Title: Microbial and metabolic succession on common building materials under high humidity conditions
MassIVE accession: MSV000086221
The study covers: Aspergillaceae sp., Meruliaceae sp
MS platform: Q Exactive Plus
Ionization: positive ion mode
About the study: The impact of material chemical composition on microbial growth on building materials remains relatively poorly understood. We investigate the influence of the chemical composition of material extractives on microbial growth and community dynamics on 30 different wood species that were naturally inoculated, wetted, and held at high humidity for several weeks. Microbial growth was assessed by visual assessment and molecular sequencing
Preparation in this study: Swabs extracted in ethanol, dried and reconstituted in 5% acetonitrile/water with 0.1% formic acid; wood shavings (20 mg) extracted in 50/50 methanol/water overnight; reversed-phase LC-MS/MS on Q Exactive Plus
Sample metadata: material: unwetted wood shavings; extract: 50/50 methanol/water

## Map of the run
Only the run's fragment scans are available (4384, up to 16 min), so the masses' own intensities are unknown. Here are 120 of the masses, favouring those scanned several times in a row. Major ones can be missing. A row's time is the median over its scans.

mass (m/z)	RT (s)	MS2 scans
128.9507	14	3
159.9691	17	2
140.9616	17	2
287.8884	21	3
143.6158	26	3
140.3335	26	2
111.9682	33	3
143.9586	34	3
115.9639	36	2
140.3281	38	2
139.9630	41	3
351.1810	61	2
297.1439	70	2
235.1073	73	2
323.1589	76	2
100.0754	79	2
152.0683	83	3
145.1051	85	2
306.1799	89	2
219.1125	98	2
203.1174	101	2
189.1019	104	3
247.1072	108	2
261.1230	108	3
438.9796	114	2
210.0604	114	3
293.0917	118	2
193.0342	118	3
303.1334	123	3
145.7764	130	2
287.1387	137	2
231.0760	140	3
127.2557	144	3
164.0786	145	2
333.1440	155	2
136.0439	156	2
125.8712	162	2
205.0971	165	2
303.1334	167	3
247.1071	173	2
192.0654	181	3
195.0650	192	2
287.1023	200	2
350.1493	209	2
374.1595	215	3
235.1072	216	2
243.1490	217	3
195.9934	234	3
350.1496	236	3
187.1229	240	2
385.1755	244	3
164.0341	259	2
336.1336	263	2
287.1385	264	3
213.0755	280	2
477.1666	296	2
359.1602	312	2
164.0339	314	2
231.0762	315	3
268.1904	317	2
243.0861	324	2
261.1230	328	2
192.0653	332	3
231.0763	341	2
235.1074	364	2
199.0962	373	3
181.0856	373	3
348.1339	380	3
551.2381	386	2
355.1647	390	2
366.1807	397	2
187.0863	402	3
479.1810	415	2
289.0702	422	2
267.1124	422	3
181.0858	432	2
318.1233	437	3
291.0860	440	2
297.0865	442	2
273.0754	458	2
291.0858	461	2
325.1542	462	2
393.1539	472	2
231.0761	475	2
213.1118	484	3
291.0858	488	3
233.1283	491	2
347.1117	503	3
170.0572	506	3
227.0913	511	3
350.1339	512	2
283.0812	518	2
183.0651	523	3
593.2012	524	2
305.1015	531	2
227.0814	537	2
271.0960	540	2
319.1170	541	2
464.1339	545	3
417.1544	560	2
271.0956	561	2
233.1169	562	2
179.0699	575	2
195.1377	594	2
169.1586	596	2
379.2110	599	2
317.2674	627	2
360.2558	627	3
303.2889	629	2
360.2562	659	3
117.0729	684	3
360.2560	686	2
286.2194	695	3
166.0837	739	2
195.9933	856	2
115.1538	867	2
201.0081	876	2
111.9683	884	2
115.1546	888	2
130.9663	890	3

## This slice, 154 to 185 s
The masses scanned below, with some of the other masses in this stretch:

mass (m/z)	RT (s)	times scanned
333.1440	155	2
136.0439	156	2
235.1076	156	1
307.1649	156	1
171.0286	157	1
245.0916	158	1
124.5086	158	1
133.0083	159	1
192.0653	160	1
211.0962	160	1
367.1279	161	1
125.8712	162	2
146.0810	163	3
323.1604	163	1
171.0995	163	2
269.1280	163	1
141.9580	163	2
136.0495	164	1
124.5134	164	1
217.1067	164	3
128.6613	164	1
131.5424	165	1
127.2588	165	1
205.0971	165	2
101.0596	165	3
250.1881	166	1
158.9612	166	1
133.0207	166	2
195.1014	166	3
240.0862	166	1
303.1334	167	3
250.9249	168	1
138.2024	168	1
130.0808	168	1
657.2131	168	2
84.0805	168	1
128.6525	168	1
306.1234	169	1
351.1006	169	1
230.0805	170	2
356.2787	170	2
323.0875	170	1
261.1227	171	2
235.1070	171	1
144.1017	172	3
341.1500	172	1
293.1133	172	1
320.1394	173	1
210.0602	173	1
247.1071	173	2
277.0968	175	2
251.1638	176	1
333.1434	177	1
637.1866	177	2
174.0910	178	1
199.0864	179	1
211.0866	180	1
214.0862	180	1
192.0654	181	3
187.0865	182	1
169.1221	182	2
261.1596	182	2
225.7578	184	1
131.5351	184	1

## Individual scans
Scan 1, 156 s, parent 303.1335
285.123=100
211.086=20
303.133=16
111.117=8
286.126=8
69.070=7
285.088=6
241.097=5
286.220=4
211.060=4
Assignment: Best ion formula, uncertain: C16H19N2O4+.
Peak formulas, by exact mass:
  m/z 69.070 C5H9+
  m/z 111.117 C8H15+
  m/z 211.086 C13H11N2O+ (loss of C3H8O3)
  m/z 241.097 C14H13N2O2+ (loss of C2H6O2)
  m/z 285.123 C16H17N2O3+ (loss of H2O)
  m/z 303.133 precursor

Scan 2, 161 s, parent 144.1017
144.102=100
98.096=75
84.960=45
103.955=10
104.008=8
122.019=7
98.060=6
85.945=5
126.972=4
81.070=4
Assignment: Composition C7H14NO2+; not identified further.
Peak formulas, by exact mass:
  m/z 81.070 C6H9+ (loss of CH5NO2)
  m/z 98.060 C5H8NO+ (loss of C2H6O)
  m/z 98.096 C6H12N+ (loss of CH2O2)
  m/z 144.102 precursor

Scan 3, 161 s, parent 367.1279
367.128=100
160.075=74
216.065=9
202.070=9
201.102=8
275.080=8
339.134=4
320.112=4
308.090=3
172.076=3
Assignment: Best ion formula, uncertain: C20H19N2O5+.
Peak formulas, by exact mass:
  m/z 160.075 C10H10NO+
  m/z 201.102 C12H13N2O+
  m/z 202.070 C8H12NO5+
  m/z 216.065 C12H10NO3+
  m/z 275.080 C17H11N2O2+ (loss of C3H8O3)
  m/z 308.090 C18H14NO4+ (loss of C2H5NO)
  m/z 339.134 C19H19N2O4+ (loss of CO)
  m/z 367.128 precursor

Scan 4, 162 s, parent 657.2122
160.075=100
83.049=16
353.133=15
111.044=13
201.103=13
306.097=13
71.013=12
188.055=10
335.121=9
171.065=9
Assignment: Formula candidates: C28H37N2O16+ 0.65. If C28H37N2O16+: fragment formulas: 306.097 C15H16NO6+, 201.103 C12H13N2O+, 188.055 C7H10NO5+, 171.065 C8H11O4+, 160.075 C10H10NO+, 111.044 C6H7O2+, 83.049 C5H7O+, 71.013 C3H3O2+.

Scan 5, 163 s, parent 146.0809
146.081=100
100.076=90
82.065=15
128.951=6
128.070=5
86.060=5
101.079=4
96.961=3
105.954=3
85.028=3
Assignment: Ion C6H12NO3+, likely [M+H]+ of C6H11NO3; structure open.
Candidates for C6H11NO3 [M+H]+, with the chance of each:
  CN1CC(O)CC1C(=O)O: 7%
  O=C(O)C1CCC(O)CN1: 6%
  none of these: 87%
Peak formulas, by exact mass:
  m/z 82.065 C5H8N+ (loss of CH2O2 + H2O)
  m/z 86.060 C4H8NO+ (loss of C2H4O2)
  m/z 100.076 C5H10NO+ (loss of CH2O2)
  m/z 128.070 C6H10NO2+ (loss of H2O)
  m/z 146.081 precursor

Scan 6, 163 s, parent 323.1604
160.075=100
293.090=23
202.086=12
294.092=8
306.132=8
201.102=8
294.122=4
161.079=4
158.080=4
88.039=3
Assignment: Ion C16H23N2O5+, likely [M+H]+ of C16H22N2O5; structure open.
Candidates for C16H22N2O5 [M+H]+, with the chance of each:
  CC1OC(NCCc2c[nH]c3ccc(O)cc23)C(O)C(O)C1O (in silico): 7%
  CC1OC(O)C(NCCc2c[nH]c3ccc(O)cc23)C(O)C1O (in silico): 5%
  none of these: 88%
Peak formulas, by exact mass:
  m/z 160.075 C10H10NO+
  m/z 201.102 C12H13N2O+
  m/z 202.086 C12H12NO2+
  m/z 306.132 C16H20NO5+ (loss of NH3)

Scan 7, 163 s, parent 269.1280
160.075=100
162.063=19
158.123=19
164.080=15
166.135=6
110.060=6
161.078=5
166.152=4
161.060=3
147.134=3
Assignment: Best ion formula, uncertain: C16H17N2O2+.
Peak formulas, by exact mass:
  m/z 110.060 C6H8NO+
  m/z 160.075 C10H10NO+

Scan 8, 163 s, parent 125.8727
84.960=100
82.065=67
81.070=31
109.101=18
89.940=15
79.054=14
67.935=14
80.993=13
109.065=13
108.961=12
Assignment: Unassigned.

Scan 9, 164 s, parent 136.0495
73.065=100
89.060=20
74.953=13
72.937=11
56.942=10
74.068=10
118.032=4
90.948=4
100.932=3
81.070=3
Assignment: Fragments with one fitting formula: 73.065 C4H9O+.

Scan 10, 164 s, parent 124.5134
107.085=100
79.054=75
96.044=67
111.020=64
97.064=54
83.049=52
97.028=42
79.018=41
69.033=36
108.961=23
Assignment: No confident match or formula.

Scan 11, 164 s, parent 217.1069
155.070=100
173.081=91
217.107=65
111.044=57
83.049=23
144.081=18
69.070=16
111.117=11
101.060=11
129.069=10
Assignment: Composition C10H17O5+; not identified further.
Peak formulas, by exact mass:
  m/z 69.070 C5H9+
  m/z 83.049 C5H7O+
  m/z 101.060 C5H9O2+
  m/z 111.044 C6H7O2+
  m/z 111.117 C8H15+
  m/z 155.070 C8H11O3+ (loss of C2H6O2)
  m/z 173.081 C8H13O4+ (loss of C2H4O)
  m/z 217.107 precursor

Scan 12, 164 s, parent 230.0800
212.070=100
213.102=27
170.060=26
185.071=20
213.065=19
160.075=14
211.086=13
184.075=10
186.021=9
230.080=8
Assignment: Best ion formula, uncertain: C13H12NO3+.
Peak formulas, by exact mass:
  m/z 160.075 C10H10NO+ (loss of C3H2O2)
  m/z 170.060 C11H8NO+ (loss of C2H4O2)
  m/z 184.075 C12H10NO+ (loss of CH2O2)
  m/z 212.070 C13H10NO2+ (loss of H2O)
  m/z 230.080 precursor

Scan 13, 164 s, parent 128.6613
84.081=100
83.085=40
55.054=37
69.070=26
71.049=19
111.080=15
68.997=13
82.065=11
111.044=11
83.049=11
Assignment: Unknown.

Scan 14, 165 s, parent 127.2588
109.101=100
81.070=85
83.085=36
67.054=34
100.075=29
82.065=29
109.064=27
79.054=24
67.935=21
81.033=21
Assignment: No annotation.

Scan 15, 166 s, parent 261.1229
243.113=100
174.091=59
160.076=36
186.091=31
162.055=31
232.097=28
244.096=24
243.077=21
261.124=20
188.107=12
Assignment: Ion C14H17N2O3+, likely [M+H]+ of C14H16N2O3; structure open.
Peak formulas, by exact mass:
  m/z 160.076 C10H10NO+
  m/z 162.055 C9H8NO2+ (loss of C5H9NO)
  m/z 174.091 C11H12NO+ (loss of C3H5NO2)
  m/z 186.091 C12H12NO+ (loss of C2H5NO2)
  m/z 188.107 C12H14NO+ (loss of C2H3NO2)
  m/z 232.097 C13H14NO3+ (loss of CH3N)
  m/z 243.113 C14H15N2O2+ (loss of H2O)
  m/z 244.096 C14H14NO3+ (loss of NH3)
  m/z 261.124 precursor

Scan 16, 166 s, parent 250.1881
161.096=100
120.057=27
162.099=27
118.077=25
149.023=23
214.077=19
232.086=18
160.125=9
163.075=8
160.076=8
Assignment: Best ion formula, uncertain: C16H25O2+. What was isolated is the M+1 isotope of that ion.

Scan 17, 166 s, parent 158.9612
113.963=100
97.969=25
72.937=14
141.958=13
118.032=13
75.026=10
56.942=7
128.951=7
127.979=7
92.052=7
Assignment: Reads as inorganic or metal-containing ion.

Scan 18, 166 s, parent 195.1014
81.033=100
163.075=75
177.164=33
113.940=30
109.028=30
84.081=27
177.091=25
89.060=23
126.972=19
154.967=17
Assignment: Neutral losses: H2O to 177.091, CH4O to 163.075. Fragments with one fitting formula: 109.028 C6H5O2+, 89.060 C4H9O2+, 84.081 C5H10N+, 81.033 C5H5O+. Possible markers: 89.060 (polyethylene glycol unit), 84.081 (lysine or pipecolate immonium).

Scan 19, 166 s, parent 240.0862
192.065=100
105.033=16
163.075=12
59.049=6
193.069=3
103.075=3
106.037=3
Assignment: Best ion formula, uncertain: C11H14NO5+.
Peak formulas, by exact mass:
  m/z 59.049 C3H7O+
  m/z 105.033 C7H5O+
  m/z 163.075 C10H11O2+ (loss of CH3NO3)
  m/z 192.065 C10H10NO3+ (loss of CH4O2)

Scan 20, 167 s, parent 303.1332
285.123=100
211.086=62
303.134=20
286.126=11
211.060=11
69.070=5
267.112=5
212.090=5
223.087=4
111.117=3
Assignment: Best ion formula, uncertain: C16H19N2O4+.
Peak formulas, by exact mass:
  m/z 69.070 C5H9+
  m/z 211.086 C13H11N2O+ (loss of C3H8O3)
  m/z 223.087 C14H11N2O+
  m/z 267.112 C16H15N2O2+ (loss of 2 H2O)
  m/z 285.123 C16H17N2O3+ (loss of H2O)
  m/z 303.134 precursor

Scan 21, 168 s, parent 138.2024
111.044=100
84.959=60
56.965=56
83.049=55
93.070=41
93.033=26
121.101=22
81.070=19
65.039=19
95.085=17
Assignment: No confident match or formula.

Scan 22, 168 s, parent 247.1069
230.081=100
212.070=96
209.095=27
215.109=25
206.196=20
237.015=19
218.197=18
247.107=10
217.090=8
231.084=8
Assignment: Composition C13H15N2O3+; not identified further.
Peak formulas, by exact mass:
  m/z 212.070 C13H10NO2+ (loss of H2O + NH3)
  m/z 230.081 C13H12NO3+ (loss of NH3)
  m/z 247.107 precursor

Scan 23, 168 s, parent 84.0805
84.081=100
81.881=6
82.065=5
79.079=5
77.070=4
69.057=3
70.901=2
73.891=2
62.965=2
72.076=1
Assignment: Composition C5H10N+; not identified further.

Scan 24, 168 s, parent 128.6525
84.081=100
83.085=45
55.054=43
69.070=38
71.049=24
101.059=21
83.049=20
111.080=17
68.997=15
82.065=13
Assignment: Unassigned.

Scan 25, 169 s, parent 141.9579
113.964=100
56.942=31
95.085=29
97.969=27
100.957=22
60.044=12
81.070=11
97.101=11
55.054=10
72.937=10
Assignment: Likely iron adduct ion: FeC3H4NO2+.

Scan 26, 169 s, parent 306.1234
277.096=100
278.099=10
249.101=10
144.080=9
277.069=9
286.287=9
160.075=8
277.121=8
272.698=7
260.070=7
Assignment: Best ion formula, uncertain: C18H16N3O2+.
Peak formulas, by exact mass:
  m/z 144.080 C10H10N+
  m/z 160.075 C10H10NO+
  m/z 249.101 C16H13N2O+ (loss of C2H3NO)
  m/z 260.070 C17H10NO2+ (loss of CH6N2)
  m/z 277.096 C17H13N2O2+ (loss of CH3N)

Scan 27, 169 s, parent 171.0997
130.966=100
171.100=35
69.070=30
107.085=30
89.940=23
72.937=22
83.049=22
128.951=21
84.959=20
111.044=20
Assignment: Fragments with one fitting formula: 107.085 C8H11+, 69.070 C5H9+.

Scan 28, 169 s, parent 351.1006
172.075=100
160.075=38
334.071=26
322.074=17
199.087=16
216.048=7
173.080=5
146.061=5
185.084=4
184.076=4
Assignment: Best formula C16H18N2O5S as [M+H]+; not identified further.
Peak formulas, by exact mass:
  m/z 146.061 C9H8NO+
  m/z 160.075 C10H10NO+
  m/z 172.075 C11H10NO+
  m/z 199.087 C12H11N2O+
  m/z 216.048 C12H10NOS+
  m/z 322.074 C15H16NO5S+ (loss of CH3N)

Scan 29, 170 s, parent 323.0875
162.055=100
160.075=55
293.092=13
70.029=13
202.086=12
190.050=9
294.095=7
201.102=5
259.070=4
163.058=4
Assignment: Fragments with one fitting formula: 70.029 C3H4NO+. Formula candidates: C14H15N2O7+ 0.29.

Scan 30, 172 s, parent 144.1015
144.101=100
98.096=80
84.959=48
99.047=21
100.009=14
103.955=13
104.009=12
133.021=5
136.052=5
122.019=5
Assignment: Composition C7H14NO2+; not identified further.

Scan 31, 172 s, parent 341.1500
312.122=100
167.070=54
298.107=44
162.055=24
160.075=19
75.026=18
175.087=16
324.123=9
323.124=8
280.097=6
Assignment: Formula candidates: C19H21N2O4+ 0.69. Top candidate: [M+H]+ of C19H20N2O4. If C19H21N2O4+: peaks explained: 324.123 C19H18NO4+, 312.122 C18H18NO4+, 298.107 C17H16NO4+, 280.097 C17H14NO3+, 175.087 C10H11N2O+, 167.070 C9H11O3+, 162.055 C9H8NO2+, 160.075 C10H10NO+.

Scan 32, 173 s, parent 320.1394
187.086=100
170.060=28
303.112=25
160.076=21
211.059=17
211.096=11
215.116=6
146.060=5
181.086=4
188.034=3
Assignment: Neutral losses: NH3 to 303.112. Formula candidates: C14H23N3NaO2S+ 0.13.

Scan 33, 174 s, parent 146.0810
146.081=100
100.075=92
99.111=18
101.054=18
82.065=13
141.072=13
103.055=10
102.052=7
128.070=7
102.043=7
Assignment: Ion C6H12NO3+, likely [M+H]+ of C6H11NO3; structure open.
Candidates for C6H11NO3 [M+H]+, with the chance of each:
  CN1CC(O)CC1C(=O)O: 6%
  O=C(O)C1CCC(O)CN1: 6%
  none of these: 88%
Peak formulas, by exact mass:
  m/z 82.065 C5H8N+ (loss of CH2O2 + H2O)
  m/z 100.075 C5H10NO+ (loss of CH2O2)
  m/z 128.070 C6H10NO2+ (loss of H2O)
  m/z 146.081 precursor

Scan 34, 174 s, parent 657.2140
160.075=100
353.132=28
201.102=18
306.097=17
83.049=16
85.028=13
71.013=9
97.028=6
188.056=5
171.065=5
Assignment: Fragments with one fitting formula: 85.028 C4H5O2+, 71.013 C3H3O2+. Formula candidates: C28H37N2O16+ 0.17.

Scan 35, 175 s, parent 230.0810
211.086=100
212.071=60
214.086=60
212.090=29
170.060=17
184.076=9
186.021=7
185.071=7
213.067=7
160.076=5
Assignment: Best ion formula, uncertain: C13H12NO3+.

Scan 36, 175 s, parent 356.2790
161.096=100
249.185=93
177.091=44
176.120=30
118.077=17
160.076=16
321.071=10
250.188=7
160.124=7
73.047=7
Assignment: [M+NH4]+ of C20H34O4; best candidate, uncertain: 1,4-bis(2-tert-butylperoxypropan-2-yl)benzene, CC(C)(C)OOC(C)(C)c1ccc(C(C)(C)OOC(C)(C)C)cc1.
Candidates for C20H34O4 [M+NH4]+, with the chance of each:
  1,4-bis(2-tert-butylperoxypropan-2-yl)benzene, CC(C)(C)OOC(C)(C)c1ccc(C(C)(C)OOC(C)(C)C)cc1: 56%
  none of these: 44%
Peak formulas, by exact mass:
  m/z 118.077 C9H10+•
  m/z 160.076 C10H10NO+
  m/z 161.096 C11H13O+
  m/z 176.120 C12H16O+•
  m/z 177.091 C11H13O2+

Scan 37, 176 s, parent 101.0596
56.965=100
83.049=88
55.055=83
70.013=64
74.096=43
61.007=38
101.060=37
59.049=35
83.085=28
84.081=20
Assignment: Neutral losses: H2O to 83.049, C2H2O to 59.049, CH2O2 to 55.055. Fragments with one fitting formula: 83.049 C5H7O+, 59.049 C3H7O+, 55.055 C4H7+.

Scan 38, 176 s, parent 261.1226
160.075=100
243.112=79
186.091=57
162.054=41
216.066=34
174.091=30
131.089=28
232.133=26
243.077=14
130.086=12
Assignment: Ion C14H17N2O3+, likely [M+H]+ of C14H16N2O3; structure open.
Peak formulas, by exact mass:
  m/z 130.086 C6H12NO2+
  m/z 160.075 C10H10NO+
  m/z 162.054 C9H8NO2+ (loss of C5H9NO)
  m/z 174.091 C11H12NO+ (loss of C3H5NO2)
  m/z 186.091 C12H12NO+ (loss of C2H5NO2)
  m/z 216.066 C12H10NO3+ (loss of C2H7N)
  m/z 243.112 C14H15N2O2+ (loss of H2O)

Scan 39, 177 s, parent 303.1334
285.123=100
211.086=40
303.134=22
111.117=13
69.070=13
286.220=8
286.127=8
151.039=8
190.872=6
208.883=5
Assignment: Best ion formula, uncertain: C16H19N2O4+.
Peak formulas, by exact mass:
  m/z 69.070 C5H9+
  m/z 111.117 C8H15+
  m/z 151.039 C8H7O3+
  m/z 211.086 C13H11N2O+ (loss of C3H8O3)
  m/z 285.123 C16H17N2O3+ (loss of H2O)
  m/z 303.134 precursor

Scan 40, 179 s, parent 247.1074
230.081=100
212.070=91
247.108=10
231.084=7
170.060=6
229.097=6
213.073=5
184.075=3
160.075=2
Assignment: Composition C13H15N2O3+; not identified further.
Peak formulas, by exact mass:
  m/z 170.060 C11H8NO+ (loss of C2H7NO2)
  m/z 212.070 C13H10NO2+ (loss of H2O + NH3)
  m/z 229.097 C13H13N2O2+ (loss of H2O)
  m/z 230.081 C13H12NO3+ (loss of NH3)
  m/z 247.108 precursor

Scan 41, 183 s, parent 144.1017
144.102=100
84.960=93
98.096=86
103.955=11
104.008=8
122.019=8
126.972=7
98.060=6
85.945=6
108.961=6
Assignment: Composition C7H14NO2+; not identified further.

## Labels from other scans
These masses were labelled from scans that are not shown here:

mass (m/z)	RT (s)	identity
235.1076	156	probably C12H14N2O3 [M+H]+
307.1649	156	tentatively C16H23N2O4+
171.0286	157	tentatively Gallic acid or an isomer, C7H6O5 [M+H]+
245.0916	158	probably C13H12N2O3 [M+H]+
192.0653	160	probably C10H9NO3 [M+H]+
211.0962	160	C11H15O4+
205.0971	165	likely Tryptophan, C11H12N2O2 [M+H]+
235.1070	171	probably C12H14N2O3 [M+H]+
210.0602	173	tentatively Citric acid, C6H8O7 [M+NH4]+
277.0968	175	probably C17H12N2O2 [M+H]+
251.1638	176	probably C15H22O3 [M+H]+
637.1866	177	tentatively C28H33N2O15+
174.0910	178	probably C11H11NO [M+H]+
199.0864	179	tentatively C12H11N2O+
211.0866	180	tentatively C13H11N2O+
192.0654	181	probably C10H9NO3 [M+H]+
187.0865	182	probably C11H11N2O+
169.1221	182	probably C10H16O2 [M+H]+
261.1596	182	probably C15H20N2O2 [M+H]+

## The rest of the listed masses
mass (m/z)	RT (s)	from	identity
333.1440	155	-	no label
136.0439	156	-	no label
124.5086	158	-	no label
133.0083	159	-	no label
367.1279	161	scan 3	tentatively C20H19N2O5+
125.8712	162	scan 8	no label
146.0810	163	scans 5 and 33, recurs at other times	probably C6H11NO3 [M+H]+ (perhaps background, or a peak's tail)
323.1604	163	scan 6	probably C16H22N2O5 [M+H]+
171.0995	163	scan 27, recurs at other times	no label (perhaps background, or a peak's tail)
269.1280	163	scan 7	tentatively C16H17N2O2+
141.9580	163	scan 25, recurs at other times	probably an iron adduct ion (perhaps background, or a peak's tail)
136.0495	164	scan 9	no label
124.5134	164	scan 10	no label
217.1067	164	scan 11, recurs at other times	C10H17O5+ (perhaps background, or a peak's tail)
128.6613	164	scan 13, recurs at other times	no label (perhaps background, or a peak's tail)
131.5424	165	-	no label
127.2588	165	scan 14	no label
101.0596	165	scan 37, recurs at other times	no label (perhaps background, or a peak's tail)
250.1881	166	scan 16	perhaps an isotope peak of C16H25O2+
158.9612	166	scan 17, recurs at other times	probably an inorganic or metal-containing ion (perhaps background, or a peak's tail)
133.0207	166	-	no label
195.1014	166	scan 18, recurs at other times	no label (perhaps background, or a peak's tail)
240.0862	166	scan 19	tentatively C11H14NO5+
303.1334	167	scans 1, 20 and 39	tentatively C16H19N2O4+
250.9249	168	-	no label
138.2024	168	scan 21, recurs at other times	no label (perhaps background, or a peak's tail)
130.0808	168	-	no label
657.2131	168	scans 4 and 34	no label
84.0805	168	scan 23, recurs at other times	probably C5H10N+ (perhaps background, or a peak's tail)
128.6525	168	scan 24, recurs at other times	no label (perhaps background, or a peak's tail)
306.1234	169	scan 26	tentatively C18H16N3O2+
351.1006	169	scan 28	probably C16H18N2O5S [M+H]+
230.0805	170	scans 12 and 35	tentatively C13H12NO3+
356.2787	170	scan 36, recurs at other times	tentatively 1,4-bis(2-tert-butylperoxypropan-2-yl)benzene, C20H34O4 [M+NH4]+, usually a lab contaminant (perhaps background, or a peak's tail)
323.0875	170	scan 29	no label
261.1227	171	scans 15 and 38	probably C14H16N2O3 [M+H]+
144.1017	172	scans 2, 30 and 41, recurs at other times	C7H14NO2+ (perhaps background, or a peak's tail)
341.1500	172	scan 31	no label
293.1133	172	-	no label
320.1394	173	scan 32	no label
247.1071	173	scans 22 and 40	C13H15N2O3+
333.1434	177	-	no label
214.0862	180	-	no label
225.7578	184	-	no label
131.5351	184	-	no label